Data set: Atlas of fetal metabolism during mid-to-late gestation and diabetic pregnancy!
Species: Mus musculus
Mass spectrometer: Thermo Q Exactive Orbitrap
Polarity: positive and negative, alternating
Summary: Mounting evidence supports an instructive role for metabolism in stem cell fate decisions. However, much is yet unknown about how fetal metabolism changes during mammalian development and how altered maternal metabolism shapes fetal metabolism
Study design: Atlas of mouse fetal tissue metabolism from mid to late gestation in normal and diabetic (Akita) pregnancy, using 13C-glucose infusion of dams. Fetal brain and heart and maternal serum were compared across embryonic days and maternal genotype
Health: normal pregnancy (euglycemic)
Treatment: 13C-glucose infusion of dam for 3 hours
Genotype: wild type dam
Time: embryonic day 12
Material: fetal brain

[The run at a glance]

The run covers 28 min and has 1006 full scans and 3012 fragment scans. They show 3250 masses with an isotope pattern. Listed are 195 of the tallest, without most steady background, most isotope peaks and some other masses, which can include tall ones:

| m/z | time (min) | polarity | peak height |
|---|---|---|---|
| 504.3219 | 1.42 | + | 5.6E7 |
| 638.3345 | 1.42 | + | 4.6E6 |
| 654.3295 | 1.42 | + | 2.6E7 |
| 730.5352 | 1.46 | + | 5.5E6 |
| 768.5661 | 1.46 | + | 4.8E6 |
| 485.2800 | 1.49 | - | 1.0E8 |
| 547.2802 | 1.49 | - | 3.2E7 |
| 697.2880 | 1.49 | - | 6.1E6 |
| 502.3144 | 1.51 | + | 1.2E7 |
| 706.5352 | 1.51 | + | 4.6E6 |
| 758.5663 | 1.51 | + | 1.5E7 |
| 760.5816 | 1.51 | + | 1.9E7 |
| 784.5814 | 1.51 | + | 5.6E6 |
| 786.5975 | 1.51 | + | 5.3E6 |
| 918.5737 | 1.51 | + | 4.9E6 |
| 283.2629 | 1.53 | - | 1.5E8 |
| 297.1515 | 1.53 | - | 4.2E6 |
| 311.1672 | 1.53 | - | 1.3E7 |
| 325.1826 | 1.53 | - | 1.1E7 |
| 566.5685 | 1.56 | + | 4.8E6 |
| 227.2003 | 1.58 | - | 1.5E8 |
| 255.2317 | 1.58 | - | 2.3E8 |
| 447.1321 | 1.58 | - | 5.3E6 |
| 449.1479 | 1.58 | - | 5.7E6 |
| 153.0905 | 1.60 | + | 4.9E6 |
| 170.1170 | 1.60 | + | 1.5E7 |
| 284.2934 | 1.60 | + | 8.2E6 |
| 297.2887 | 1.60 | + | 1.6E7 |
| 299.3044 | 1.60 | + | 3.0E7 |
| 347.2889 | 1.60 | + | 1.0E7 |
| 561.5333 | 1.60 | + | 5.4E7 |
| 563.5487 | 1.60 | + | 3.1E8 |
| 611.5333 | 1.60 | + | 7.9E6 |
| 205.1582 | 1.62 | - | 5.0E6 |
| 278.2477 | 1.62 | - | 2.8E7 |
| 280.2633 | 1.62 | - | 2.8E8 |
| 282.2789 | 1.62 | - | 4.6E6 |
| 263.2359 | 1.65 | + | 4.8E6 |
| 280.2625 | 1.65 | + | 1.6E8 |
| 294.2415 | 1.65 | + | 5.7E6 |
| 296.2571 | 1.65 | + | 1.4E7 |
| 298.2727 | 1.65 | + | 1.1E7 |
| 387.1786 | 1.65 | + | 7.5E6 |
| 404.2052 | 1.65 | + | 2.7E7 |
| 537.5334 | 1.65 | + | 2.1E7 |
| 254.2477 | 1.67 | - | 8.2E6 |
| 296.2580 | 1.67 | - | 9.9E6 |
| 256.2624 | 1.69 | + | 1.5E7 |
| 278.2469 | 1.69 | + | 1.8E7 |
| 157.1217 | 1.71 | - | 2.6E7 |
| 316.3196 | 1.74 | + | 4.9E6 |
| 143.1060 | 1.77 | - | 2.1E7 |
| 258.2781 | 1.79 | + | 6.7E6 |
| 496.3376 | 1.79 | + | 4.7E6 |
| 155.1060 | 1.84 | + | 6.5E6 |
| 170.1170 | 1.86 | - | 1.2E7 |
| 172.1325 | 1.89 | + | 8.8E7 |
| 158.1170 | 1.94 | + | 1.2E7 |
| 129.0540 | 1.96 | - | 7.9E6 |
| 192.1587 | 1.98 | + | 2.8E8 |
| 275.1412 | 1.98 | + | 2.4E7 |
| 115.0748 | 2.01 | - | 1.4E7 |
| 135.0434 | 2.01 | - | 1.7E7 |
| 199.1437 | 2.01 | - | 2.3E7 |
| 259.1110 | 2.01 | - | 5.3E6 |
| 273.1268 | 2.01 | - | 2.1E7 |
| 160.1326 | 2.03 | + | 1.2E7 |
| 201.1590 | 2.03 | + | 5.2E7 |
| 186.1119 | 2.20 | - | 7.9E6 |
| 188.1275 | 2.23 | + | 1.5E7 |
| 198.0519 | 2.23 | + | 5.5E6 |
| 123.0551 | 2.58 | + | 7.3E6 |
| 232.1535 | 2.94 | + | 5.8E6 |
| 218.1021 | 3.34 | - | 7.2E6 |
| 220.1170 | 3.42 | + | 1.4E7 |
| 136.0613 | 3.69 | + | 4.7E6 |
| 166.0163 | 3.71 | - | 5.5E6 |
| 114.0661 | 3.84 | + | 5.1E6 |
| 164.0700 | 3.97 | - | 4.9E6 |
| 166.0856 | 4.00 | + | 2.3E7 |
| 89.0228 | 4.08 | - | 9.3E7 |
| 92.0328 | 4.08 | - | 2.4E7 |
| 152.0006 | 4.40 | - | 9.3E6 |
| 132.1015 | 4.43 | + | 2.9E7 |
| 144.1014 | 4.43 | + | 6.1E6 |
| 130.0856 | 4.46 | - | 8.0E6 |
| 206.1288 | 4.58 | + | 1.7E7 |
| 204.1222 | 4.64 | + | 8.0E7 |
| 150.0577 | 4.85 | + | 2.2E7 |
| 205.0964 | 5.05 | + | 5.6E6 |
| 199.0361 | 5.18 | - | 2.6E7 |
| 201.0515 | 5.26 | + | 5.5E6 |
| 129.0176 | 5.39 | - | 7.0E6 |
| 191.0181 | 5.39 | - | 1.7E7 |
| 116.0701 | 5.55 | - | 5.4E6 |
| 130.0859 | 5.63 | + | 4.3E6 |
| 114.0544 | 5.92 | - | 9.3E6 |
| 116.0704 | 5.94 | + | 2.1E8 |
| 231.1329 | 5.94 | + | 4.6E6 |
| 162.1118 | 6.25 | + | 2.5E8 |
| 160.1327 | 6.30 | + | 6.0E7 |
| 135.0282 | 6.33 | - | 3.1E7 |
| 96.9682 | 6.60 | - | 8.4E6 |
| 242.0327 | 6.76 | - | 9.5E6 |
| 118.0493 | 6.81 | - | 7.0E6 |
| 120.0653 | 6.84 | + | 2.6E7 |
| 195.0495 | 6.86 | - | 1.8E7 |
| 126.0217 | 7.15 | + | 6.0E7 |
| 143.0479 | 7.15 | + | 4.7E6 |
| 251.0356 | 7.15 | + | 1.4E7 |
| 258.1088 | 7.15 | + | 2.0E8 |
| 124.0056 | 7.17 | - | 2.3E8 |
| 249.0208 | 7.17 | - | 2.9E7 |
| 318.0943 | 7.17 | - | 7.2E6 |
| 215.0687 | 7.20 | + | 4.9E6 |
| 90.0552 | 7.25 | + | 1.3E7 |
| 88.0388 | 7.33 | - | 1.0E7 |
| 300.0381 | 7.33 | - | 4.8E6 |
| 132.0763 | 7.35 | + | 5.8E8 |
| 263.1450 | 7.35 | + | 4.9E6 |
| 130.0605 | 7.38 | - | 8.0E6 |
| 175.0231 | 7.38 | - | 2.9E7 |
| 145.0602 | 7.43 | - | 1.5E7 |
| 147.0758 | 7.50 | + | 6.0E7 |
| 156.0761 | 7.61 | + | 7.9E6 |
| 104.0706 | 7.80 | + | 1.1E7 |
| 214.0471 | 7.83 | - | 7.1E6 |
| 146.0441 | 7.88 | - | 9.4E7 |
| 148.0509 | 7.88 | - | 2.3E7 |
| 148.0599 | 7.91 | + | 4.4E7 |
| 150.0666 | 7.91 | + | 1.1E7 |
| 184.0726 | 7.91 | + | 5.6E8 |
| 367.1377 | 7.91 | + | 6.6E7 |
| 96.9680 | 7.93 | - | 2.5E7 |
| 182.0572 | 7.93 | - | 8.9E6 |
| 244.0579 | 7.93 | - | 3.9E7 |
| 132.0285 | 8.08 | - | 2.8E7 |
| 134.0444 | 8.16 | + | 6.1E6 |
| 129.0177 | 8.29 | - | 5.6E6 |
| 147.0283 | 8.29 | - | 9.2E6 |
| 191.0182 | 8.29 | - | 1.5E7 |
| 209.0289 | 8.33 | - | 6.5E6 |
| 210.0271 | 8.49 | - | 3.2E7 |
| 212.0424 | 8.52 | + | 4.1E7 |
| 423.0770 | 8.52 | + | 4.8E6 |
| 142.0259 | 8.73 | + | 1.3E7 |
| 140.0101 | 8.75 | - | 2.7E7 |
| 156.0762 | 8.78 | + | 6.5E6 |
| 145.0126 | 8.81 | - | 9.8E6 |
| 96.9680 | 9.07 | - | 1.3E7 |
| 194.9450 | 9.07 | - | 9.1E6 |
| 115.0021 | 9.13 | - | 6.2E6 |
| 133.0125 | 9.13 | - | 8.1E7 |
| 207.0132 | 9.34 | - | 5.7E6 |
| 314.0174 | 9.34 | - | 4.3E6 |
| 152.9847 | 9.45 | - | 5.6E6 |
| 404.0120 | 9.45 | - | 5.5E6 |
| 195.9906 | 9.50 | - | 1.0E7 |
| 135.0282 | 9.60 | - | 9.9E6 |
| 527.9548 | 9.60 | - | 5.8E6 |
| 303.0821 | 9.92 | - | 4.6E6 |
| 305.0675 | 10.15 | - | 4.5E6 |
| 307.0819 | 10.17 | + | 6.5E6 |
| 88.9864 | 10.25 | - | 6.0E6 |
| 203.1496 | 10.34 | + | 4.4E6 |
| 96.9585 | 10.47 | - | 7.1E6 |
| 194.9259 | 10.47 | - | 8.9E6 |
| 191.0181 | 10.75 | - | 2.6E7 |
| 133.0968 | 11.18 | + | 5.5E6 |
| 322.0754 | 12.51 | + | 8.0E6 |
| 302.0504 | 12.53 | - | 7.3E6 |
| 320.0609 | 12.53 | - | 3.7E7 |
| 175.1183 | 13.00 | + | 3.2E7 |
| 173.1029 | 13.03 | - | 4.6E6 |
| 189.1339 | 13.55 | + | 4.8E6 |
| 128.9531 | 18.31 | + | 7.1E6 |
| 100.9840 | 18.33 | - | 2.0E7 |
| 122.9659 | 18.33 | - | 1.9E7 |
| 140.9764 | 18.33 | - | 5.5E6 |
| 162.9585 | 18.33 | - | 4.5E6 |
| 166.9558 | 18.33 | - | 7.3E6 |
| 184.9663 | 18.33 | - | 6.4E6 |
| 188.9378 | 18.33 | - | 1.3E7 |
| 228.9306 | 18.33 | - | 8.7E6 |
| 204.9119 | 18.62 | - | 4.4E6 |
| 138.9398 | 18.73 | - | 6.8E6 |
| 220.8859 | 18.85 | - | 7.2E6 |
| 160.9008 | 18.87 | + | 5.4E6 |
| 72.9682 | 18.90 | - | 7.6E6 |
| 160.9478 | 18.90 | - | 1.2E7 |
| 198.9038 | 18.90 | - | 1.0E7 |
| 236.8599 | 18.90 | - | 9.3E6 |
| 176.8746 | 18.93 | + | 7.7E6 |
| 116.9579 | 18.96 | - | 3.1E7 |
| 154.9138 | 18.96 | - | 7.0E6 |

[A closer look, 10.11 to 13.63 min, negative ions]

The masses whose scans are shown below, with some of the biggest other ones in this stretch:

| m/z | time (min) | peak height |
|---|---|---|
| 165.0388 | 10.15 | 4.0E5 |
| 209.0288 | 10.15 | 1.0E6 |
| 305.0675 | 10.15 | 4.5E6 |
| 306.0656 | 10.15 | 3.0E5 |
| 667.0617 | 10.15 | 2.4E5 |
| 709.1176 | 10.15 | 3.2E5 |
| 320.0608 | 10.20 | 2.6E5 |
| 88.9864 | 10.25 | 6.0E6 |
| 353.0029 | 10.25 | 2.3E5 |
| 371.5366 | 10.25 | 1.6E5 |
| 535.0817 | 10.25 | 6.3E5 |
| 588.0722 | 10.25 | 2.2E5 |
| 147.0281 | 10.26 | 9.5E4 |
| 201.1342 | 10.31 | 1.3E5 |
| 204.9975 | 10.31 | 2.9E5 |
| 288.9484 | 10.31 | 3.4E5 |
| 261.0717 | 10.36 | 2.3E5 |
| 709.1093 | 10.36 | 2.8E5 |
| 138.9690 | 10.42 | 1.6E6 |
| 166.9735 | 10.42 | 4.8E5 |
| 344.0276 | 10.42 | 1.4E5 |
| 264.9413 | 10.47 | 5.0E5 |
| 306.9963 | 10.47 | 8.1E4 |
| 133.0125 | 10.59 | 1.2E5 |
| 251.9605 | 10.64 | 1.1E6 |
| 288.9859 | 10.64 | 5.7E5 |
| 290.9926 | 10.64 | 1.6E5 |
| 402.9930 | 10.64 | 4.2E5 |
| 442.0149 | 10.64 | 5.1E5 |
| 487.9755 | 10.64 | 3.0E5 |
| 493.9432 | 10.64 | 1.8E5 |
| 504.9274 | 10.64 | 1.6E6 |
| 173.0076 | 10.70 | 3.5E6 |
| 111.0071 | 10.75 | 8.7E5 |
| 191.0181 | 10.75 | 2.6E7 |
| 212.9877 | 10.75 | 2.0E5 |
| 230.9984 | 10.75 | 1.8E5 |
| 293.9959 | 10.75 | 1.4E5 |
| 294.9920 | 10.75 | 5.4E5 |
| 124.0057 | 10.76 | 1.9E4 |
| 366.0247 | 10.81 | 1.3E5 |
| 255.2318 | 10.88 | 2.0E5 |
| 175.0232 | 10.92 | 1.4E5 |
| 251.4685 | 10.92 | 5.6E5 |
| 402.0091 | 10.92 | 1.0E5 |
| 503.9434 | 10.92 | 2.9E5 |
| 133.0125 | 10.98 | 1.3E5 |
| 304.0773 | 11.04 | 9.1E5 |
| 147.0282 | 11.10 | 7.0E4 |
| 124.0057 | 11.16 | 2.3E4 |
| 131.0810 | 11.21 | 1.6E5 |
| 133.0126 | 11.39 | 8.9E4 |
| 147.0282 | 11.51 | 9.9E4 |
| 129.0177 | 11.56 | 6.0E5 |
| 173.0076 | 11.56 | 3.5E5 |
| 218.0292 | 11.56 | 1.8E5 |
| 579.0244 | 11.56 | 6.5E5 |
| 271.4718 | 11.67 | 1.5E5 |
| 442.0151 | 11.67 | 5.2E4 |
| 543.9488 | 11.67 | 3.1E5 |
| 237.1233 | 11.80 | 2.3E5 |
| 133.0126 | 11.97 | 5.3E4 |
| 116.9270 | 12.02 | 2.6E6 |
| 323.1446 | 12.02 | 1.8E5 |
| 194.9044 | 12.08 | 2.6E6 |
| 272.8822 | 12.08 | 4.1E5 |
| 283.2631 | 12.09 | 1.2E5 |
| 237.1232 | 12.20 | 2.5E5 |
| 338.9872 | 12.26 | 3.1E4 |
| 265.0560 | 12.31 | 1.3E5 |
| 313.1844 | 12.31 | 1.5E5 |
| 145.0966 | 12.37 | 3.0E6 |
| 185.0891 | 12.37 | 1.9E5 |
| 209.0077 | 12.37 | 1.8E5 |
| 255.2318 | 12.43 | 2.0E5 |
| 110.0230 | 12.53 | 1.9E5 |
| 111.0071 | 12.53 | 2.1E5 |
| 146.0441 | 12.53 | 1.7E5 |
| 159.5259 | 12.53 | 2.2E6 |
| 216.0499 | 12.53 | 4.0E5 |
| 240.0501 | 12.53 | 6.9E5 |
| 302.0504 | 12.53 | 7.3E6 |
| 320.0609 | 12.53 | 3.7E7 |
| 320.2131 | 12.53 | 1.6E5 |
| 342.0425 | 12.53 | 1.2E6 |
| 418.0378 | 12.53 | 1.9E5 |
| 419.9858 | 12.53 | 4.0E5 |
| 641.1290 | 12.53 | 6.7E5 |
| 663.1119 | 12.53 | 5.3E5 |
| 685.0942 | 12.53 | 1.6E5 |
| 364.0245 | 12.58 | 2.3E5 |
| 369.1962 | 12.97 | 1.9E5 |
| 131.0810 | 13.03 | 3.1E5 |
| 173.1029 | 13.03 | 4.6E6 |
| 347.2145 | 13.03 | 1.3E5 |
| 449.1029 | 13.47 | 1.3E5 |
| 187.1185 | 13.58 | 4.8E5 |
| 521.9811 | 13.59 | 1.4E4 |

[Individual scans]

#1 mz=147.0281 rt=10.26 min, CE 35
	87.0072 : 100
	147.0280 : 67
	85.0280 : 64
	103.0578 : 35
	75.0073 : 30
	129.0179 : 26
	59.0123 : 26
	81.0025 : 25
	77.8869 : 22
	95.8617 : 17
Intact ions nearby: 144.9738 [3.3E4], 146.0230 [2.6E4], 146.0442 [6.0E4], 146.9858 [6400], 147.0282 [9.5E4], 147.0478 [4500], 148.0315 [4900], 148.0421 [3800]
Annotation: Neutral losses: H2O to 129.0179, C2H4O2 to 87.0072. Formula: undetermined. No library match.

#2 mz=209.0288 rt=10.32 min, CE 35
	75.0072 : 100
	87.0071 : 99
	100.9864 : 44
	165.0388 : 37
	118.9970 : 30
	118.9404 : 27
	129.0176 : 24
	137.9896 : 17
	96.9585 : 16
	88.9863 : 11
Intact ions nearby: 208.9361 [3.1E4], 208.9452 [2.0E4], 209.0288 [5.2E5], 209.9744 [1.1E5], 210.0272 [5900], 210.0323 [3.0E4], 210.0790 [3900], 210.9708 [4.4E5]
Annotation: Ion C6H9O8-, likely [M-H]- of C6H10O8; structure open. Much of the strong signal is not assigned to this ion.

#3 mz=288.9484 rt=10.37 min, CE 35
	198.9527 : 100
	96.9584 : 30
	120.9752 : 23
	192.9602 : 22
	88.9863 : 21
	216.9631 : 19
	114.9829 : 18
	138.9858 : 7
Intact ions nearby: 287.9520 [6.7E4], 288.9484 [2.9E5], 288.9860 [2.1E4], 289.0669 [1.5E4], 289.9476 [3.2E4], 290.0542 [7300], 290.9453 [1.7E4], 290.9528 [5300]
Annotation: Likely inorganic or metal-containing ion.

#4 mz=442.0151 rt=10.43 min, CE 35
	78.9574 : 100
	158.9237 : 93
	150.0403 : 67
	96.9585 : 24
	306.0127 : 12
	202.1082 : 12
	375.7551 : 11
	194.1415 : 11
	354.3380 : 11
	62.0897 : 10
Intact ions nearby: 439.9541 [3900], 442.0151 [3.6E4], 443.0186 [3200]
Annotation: [M-H]- of C10H15N5O11P2, probably Guanosine diphosphate, Nc1nc(=O)c2ncn(C3OC(COP(=O)(O)OP(=O)(O)O)C(O)C3O)c2[nH]1. Much of the strong signal is not assigned to this ion.

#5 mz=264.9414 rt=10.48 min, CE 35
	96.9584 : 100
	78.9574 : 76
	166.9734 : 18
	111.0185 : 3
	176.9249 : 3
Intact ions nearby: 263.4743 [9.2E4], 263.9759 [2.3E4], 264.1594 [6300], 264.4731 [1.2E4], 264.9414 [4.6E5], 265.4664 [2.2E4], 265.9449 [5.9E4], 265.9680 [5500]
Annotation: Likely inorganic or metal-containing ion.

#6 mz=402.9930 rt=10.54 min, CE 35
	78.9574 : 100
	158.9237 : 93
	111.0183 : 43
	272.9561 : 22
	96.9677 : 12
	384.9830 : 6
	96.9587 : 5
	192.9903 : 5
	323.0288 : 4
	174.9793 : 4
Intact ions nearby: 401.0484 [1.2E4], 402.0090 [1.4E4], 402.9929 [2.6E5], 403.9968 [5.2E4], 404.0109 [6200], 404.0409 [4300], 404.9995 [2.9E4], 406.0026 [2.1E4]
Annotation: [M-H]- of C9H14N2O12P2; best candidate, uncertain: Uridine 5'-diphosphate, O=c1ccn(C2OC(COP(=O)(O)OP(=O)(O)O)C(O)C2O)c(=O)[nH]1. Much of the strong signal is not assigned to this ion.

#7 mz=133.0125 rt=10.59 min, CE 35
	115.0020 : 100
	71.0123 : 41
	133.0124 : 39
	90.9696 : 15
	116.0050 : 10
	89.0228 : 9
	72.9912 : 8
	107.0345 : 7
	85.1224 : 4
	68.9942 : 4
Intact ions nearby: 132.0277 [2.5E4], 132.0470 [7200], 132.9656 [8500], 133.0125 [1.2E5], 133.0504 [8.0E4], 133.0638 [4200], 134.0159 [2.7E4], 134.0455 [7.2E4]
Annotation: Neutral losses: H2O to 115.0020. Formula: undetermined. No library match.

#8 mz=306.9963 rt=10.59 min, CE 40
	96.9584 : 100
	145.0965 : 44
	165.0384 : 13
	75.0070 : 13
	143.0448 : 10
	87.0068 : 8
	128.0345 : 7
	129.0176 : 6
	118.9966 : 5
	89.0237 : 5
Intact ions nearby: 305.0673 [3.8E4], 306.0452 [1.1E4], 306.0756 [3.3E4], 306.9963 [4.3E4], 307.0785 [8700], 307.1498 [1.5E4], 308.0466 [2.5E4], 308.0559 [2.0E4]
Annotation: Best ion formula, uncertain: C6H11O12S-. Another ion of the same compound would help confirm this. Much of the strong signal is not assigned to this ion.

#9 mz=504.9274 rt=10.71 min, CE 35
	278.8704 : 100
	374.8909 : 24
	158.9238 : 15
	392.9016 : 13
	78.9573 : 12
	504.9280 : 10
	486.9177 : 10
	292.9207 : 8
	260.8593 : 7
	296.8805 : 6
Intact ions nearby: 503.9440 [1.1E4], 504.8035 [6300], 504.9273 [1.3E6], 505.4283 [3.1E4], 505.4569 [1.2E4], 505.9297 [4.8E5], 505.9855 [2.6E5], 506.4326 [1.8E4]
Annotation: Likely inorganic or metal-containing ion.

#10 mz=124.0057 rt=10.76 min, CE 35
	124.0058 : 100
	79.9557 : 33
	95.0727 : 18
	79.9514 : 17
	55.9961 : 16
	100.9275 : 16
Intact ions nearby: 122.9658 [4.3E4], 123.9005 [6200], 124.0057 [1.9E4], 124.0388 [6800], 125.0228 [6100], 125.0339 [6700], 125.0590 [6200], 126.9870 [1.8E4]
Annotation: Likely inorganic or metal-containing ion.

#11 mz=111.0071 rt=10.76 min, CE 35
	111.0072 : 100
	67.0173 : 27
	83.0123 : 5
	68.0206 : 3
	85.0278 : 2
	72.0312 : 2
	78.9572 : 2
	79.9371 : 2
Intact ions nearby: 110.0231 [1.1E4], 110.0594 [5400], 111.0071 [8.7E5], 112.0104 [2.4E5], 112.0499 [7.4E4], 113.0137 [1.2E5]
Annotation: Neutral losses: CO to 83.0123, CO2 to 67.0173. Formula: undetermined. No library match.

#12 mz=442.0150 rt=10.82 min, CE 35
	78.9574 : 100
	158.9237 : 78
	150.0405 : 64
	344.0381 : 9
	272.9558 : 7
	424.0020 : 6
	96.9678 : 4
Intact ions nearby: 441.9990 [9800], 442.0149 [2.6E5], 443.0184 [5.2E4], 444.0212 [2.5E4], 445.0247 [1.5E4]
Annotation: [M-H]- of C10H15N5O11P2, probably Guanosine diphosphate, Nc1nc(=O)c2ncn(C3OC(COP(=O)(O)OP(=O)(O)O)C(O)C3O)c2[nH]1. Much of the strong signal is not assigned to this ion.

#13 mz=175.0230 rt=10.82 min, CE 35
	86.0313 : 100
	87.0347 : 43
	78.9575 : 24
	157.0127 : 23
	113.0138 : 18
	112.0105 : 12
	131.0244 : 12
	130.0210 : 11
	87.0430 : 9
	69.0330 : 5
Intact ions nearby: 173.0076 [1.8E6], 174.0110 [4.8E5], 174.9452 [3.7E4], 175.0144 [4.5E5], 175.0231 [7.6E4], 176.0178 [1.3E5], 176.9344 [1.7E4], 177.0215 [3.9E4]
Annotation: Best ion formula, uncertain: C6H7O6-. The call may need more than this one scan. Much of the strong signal is not assigned to this ion. The spectrum may be mixed.

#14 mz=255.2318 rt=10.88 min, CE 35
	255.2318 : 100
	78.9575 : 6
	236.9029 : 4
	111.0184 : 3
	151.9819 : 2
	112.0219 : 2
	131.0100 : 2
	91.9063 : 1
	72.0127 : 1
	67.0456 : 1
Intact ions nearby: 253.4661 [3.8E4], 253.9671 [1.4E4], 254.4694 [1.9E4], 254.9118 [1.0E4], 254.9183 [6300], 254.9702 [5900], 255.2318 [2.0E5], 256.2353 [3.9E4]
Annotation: Best ion formula, uncertain: C16H31O2-. This scan alone may not settle the call.

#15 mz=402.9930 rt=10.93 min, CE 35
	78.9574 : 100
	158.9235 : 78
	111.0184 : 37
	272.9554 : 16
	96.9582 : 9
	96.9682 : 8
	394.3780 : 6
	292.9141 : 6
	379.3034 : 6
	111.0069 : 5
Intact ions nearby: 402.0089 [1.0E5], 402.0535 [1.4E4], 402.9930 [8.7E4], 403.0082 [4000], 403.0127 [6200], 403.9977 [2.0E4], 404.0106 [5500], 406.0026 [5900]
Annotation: Composition C9H13N2O12P2-; not identified further. Much of the strong signal is not assigned to this ion.

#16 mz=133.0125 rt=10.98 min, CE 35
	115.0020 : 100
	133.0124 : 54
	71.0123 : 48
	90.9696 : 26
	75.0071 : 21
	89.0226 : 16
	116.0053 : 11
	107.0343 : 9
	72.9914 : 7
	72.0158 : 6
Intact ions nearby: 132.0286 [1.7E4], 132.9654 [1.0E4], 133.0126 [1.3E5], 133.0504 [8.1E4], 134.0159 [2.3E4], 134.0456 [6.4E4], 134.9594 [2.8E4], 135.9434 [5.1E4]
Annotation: Neutral losses: H2O to 115.0020, CO2 to 89.0226. Formula: undetermined. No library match.

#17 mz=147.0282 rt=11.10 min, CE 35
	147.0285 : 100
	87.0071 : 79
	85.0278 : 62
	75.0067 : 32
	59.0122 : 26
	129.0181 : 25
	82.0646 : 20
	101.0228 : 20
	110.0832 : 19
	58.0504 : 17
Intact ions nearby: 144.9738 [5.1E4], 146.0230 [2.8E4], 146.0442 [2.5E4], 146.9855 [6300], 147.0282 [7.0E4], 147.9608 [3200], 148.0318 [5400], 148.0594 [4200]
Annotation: Composition C5H7O5-; not identified further. Much of the strong signal is not assigned to this ion.

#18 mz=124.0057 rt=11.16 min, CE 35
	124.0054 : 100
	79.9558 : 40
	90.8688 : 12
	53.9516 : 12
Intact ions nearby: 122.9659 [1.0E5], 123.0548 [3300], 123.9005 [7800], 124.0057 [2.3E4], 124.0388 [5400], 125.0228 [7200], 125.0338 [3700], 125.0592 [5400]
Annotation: Likely inorganic or metal-containing ion. This scan alone may not settle the call.

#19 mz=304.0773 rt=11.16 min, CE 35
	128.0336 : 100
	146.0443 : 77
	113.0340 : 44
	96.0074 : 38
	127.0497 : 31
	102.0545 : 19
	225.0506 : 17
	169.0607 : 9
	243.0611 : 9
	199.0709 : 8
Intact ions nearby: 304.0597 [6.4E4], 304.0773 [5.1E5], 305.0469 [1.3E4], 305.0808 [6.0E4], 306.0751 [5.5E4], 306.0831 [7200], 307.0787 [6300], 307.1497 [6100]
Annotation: Ion C10H14N3O8-, likely [M-H]- of C10H15N3O8; structure open.

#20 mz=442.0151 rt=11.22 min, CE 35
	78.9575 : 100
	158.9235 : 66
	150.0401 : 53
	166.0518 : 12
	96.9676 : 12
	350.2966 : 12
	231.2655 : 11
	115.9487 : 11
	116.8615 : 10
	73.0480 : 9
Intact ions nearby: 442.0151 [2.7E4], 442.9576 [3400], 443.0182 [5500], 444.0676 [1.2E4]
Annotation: [M-H]- of C10H15N5O11P2, probably Guanosine diphosphate, Nc1nc(=O)c2ncn(C3OC(COP(=O)(O)OP(=O)(O)O)C(O)C3O)c2[nH]1. Much of the strong signal is not assigned to this ion.

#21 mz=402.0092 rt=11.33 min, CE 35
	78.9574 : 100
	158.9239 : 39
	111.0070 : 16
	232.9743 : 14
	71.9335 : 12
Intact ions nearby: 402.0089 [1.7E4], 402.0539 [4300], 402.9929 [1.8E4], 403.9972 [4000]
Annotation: [M-H]- of C9H15N3O11P2, probably Cytidine 5'-diphosphate, N=c1ccn(C2OC(COP(=O)(O)OP(=O)(O)O)C(O)C2O)c(O)n1. Much of the strong signal is not assigned to this ion.

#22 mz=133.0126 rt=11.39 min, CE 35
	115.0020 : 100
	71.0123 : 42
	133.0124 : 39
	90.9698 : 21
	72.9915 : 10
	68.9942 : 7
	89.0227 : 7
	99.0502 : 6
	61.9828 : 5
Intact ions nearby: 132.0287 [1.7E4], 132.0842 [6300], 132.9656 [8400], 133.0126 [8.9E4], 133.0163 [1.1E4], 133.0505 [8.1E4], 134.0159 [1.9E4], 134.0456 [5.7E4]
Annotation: Neutral losses: H2O to 115.0020. Formula: undetermined. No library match. The spectrum may be mixed.

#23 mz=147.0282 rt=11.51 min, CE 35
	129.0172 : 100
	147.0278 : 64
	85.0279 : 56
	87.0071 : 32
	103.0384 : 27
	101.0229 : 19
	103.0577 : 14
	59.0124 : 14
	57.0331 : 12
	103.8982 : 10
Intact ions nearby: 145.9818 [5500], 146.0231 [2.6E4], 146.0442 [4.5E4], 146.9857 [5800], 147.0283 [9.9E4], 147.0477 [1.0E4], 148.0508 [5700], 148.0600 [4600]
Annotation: Neutral losses: H2O to 129.0172, CO2 to 103.0384, CH2O2 to 101.0229, C2H4O2 to 87.0071. Formula: undetermined. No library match.

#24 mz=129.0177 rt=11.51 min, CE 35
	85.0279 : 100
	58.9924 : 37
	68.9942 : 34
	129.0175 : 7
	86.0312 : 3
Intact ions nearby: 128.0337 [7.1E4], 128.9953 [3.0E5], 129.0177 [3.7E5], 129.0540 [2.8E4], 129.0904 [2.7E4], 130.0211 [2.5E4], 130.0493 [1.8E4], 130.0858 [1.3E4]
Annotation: Best ion formula, uncertain: C5H5O4-.

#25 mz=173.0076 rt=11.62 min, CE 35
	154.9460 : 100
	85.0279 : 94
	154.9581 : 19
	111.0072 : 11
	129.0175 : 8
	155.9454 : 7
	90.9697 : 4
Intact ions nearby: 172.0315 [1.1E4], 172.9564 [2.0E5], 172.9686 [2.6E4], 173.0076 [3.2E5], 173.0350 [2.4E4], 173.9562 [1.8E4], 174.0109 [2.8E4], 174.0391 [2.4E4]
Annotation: Composition C6H5O6-; not identified further. This scan alone may not settle the call. Much of the strong signal is not assigned to this ion.

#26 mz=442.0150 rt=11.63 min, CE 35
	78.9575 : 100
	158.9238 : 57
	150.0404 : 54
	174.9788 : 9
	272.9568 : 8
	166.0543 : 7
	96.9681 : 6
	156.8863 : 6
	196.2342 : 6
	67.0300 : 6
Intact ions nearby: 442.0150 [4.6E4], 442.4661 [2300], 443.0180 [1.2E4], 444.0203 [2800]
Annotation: [M-H]- of C10H15N5O11P2, probably Guanosine diphosphate, Nc1nc(=O)c2ncn(C3OC(COP(=O)(O)OP(=O)(O)O)C(O)C3O)c2[nH]1. Much of the strong signal is not assigned to this ion.

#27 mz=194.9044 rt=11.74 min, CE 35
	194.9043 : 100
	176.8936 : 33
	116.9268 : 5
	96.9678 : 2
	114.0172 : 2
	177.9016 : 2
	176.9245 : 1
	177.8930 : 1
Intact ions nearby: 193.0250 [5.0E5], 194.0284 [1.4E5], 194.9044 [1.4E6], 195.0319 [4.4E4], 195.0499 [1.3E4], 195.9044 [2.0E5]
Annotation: Likely inorganic or metal-containing ion.

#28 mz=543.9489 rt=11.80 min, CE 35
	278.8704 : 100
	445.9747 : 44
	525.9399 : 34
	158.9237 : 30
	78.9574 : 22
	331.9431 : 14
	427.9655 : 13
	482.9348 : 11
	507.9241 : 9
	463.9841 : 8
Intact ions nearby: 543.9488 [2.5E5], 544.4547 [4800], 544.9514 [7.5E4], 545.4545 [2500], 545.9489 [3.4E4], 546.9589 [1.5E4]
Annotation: Likely inorganic or metal-containing ion.

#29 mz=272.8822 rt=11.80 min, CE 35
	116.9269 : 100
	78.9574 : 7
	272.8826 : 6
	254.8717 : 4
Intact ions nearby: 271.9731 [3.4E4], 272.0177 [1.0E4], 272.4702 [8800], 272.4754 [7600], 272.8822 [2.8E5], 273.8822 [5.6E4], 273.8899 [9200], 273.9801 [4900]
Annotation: Likely inorganic or metal-containing ion.

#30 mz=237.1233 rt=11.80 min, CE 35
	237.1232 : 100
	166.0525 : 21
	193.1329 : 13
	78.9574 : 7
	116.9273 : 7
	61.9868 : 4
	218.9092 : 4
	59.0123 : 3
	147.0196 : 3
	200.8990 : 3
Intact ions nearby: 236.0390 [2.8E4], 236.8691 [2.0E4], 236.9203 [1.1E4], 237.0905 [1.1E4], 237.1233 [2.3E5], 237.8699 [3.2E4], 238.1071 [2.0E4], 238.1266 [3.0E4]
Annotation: Best ion formula, uncertain: C12H17N2O3-. This scan alone may not settle the call.

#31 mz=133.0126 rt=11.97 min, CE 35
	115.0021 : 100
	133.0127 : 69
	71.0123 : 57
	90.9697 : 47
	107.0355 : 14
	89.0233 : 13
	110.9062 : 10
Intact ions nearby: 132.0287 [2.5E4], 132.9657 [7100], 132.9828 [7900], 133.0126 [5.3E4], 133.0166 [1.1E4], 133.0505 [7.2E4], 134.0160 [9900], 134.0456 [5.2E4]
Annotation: Neutral losses: H2O to 115.0021. Formula: undetermined. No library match. The spectrum may be mixed.

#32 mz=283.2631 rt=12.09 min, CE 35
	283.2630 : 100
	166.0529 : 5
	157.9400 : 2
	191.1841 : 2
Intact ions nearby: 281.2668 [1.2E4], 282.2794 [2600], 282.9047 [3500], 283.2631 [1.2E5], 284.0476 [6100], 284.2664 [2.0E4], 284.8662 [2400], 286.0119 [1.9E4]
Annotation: Composition C18H35O2-; not identified further.

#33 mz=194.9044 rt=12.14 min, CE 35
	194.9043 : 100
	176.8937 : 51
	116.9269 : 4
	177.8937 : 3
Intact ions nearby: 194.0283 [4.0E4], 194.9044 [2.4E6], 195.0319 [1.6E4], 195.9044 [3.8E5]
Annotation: Likely inorganic or metal-containing ion.

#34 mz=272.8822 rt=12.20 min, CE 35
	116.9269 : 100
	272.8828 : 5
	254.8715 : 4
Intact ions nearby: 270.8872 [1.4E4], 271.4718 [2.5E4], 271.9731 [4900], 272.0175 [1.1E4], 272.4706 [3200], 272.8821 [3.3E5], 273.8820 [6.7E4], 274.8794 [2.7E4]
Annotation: Likely inorganic or metal-containing ion.

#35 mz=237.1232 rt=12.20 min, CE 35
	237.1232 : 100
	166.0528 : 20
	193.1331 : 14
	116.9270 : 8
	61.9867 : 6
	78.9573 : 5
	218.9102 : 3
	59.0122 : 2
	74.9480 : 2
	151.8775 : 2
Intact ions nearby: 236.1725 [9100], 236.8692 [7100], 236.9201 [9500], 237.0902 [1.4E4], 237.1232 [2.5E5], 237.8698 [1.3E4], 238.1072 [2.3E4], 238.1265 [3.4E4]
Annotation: Best ion formula, uncertain: C12H17N2O3-. This scan alone may not settle the call.

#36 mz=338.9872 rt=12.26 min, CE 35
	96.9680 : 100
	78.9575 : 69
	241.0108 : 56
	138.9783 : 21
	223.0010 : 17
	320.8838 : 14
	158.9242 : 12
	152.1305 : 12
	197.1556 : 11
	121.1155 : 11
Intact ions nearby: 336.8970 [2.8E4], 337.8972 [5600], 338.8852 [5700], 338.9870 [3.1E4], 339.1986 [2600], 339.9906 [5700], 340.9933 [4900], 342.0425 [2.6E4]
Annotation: Composition C6H13O12P2-; not identified further. This scan alone may not settle the call. Much of the strong signal is not assigned to this ion.

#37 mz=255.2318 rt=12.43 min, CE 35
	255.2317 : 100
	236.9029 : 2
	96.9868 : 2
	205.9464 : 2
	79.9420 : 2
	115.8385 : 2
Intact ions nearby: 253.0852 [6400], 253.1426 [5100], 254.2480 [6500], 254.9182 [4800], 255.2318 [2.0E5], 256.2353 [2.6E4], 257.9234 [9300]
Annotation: Best ion formula, uncertain: C16H31O2-.

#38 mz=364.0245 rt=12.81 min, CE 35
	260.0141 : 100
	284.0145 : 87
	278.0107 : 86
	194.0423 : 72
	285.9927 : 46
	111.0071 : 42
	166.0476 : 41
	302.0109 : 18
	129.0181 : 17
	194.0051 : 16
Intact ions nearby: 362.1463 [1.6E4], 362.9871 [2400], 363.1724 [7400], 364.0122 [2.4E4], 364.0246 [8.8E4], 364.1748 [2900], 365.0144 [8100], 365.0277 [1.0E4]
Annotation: Candidate ion formulas, none certain: C10H10N3O12- 0.09. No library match.

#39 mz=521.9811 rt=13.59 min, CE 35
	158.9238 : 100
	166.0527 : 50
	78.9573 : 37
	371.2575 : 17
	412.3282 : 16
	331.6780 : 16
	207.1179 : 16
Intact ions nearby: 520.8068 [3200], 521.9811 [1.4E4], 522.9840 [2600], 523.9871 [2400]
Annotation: Composition C10H15N5O14P3-; not identified further. Much of the strong signal is not assigned to this ion.

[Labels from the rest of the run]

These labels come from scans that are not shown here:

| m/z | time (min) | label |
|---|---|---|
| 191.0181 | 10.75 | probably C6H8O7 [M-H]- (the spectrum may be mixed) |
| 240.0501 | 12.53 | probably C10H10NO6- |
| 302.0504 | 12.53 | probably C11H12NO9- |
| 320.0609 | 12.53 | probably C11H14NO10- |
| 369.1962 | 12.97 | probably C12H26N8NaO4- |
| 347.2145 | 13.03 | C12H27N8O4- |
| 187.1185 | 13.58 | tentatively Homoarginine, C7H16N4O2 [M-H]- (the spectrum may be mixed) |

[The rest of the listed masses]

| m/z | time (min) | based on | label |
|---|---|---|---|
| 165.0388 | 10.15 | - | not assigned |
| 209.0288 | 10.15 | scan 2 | probably C6H10O8 [M-H]- (the spectrum may be mixed) |
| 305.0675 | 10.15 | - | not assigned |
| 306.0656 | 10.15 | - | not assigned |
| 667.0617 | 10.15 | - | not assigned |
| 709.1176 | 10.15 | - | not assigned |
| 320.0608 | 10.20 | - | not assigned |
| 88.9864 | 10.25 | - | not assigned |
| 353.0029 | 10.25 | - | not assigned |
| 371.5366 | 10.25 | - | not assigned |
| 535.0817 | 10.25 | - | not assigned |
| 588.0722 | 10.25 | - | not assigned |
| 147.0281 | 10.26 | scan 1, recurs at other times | not assigned (perhaps background, or a peak's tail) |
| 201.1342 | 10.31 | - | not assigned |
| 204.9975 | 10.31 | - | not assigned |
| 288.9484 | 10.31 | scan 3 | probably an inorganic or metal-containing ion |
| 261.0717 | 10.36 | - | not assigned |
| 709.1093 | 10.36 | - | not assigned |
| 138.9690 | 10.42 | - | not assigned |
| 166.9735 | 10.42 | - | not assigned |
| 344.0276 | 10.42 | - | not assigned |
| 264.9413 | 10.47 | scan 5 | probably an inorganic or metal-containing ion |
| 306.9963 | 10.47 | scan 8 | tentatively C6H11O12S- (the spectrum may be mixed) |
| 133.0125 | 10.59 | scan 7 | not assigned |
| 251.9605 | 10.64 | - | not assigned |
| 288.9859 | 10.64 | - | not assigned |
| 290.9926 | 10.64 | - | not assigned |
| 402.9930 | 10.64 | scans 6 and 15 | tentatively Uridine 5'-diphosphate, C9H14N2O12P2 [M-H]- (the spectrum may be mixed) |
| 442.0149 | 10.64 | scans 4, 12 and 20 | likely Guanosine diphosphate, C10H15N5O11P2 [M-H]- (the spectrum may be mixed) |
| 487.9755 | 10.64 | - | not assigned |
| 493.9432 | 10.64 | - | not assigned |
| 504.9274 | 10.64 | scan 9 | probably an inorganic or metal-containing ion |
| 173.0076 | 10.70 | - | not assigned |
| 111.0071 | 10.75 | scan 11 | not assigned |
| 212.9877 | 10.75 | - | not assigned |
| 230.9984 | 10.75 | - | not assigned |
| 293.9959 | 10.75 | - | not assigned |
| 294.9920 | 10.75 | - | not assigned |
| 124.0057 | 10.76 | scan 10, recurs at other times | probably an inorganic or metal-containing ion (perhaps background, or a peak's tail) |
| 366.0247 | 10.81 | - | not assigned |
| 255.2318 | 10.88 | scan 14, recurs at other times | tentatively C16H31O2- (perhaps background, or a peak's tail) |
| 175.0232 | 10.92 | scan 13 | tentatively C6H7O6- (the spectrum may be mixed) |
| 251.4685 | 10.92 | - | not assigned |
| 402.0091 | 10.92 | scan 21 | likely Cytidine 5'-diphosphate, C9H15N3O11P2 [M-H]- (the spectrum may be mixed) |
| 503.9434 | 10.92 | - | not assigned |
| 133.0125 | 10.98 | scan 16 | not assigned |
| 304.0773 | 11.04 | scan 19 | probably C10H15N3O8 [M-H]- |
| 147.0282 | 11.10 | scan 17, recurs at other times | probably C5H7O5- (the spectrum may be mixed) (perhaps background, or a peak's tail) |
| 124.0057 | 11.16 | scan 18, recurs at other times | probably an inorganic or metal-containing ion (perhaps background, or a peak's tail) |
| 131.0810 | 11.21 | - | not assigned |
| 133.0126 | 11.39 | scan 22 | not assigned |
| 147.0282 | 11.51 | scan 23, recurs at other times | not assigned (perhaps background, or a peak's tail) |
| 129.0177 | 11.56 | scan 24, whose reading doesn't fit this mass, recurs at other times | not assigned (perhaps background, or a peak's tail) |
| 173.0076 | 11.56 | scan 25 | probably C6H5O6- (the spectrum may be mixed) |
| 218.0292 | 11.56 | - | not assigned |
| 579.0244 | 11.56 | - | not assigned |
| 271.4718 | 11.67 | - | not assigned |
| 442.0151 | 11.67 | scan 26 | likely Guanosine diphosphate, C10H15N5O11P2 [M-H]- (the spectrum may be mixed) |
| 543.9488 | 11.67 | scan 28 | probably an inorganic or metal-containing ion |
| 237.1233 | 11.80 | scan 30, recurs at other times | tentatively C12H17N2O3- (perhaps background, or a peak's tail) |
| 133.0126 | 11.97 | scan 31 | not assigned |
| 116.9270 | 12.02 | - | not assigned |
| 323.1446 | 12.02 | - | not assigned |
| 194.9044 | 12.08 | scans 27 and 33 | probably an inorganic or metal-containing ion |
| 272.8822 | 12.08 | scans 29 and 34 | probably an inorganic or metal-containing ion |
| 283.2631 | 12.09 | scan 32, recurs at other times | probably C18H35O2- (perhaps background, or a peak's tail) |
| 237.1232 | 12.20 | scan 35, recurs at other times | tentatively C12H17N2O3- (perhaps background, or a peak's tail) |
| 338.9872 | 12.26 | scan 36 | probably C6H13O12P2- (the spectrum may be mixed) |
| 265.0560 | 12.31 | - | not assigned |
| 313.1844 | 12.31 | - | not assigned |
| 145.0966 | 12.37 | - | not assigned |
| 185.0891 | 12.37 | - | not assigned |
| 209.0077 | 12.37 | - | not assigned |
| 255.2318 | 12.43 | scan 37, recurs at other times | tentatively C16H31O2- (perhaps background, or a peak's tail) |
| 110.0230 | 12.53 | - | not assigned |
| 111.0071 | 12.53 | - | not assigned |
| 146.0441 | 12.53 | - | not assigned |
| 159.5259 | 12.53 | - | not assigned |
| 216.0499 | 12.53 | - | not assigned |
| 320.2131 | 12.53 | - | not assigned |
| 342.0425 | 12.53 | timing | probably [M+Na-2H]- of the molecule that gives 320.0609 (C11H15NO10) |
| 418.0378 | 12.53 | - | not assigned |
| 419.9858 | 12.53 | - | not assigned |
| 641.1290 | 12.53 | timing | probably [2M-H]- of the molecule that gives 320.0609 (C11H15NO10) |
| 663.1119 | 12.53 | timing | probably [2M+Na-2H]- of the molecule that gives 320.0609 (C11H15NO10) |
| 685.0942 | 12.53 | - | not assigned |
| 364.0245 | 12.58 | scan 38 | not assigned |
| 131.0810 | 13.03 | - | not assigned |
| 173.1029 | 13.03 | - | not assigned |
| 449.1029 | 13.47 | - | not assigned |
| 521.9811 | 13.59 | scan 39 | probably C10H15N5O14P3- (the spectrum may be mixed) |

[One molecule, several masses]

- At 12.53 min, 4 masses probably come from one molecule, C11H15NO10: 320.0609 [M-H]-, 342.0425 [M+Na-2H]-, 641.1290 [2M-H]- and 663.1119 [2M+Na-2H]-.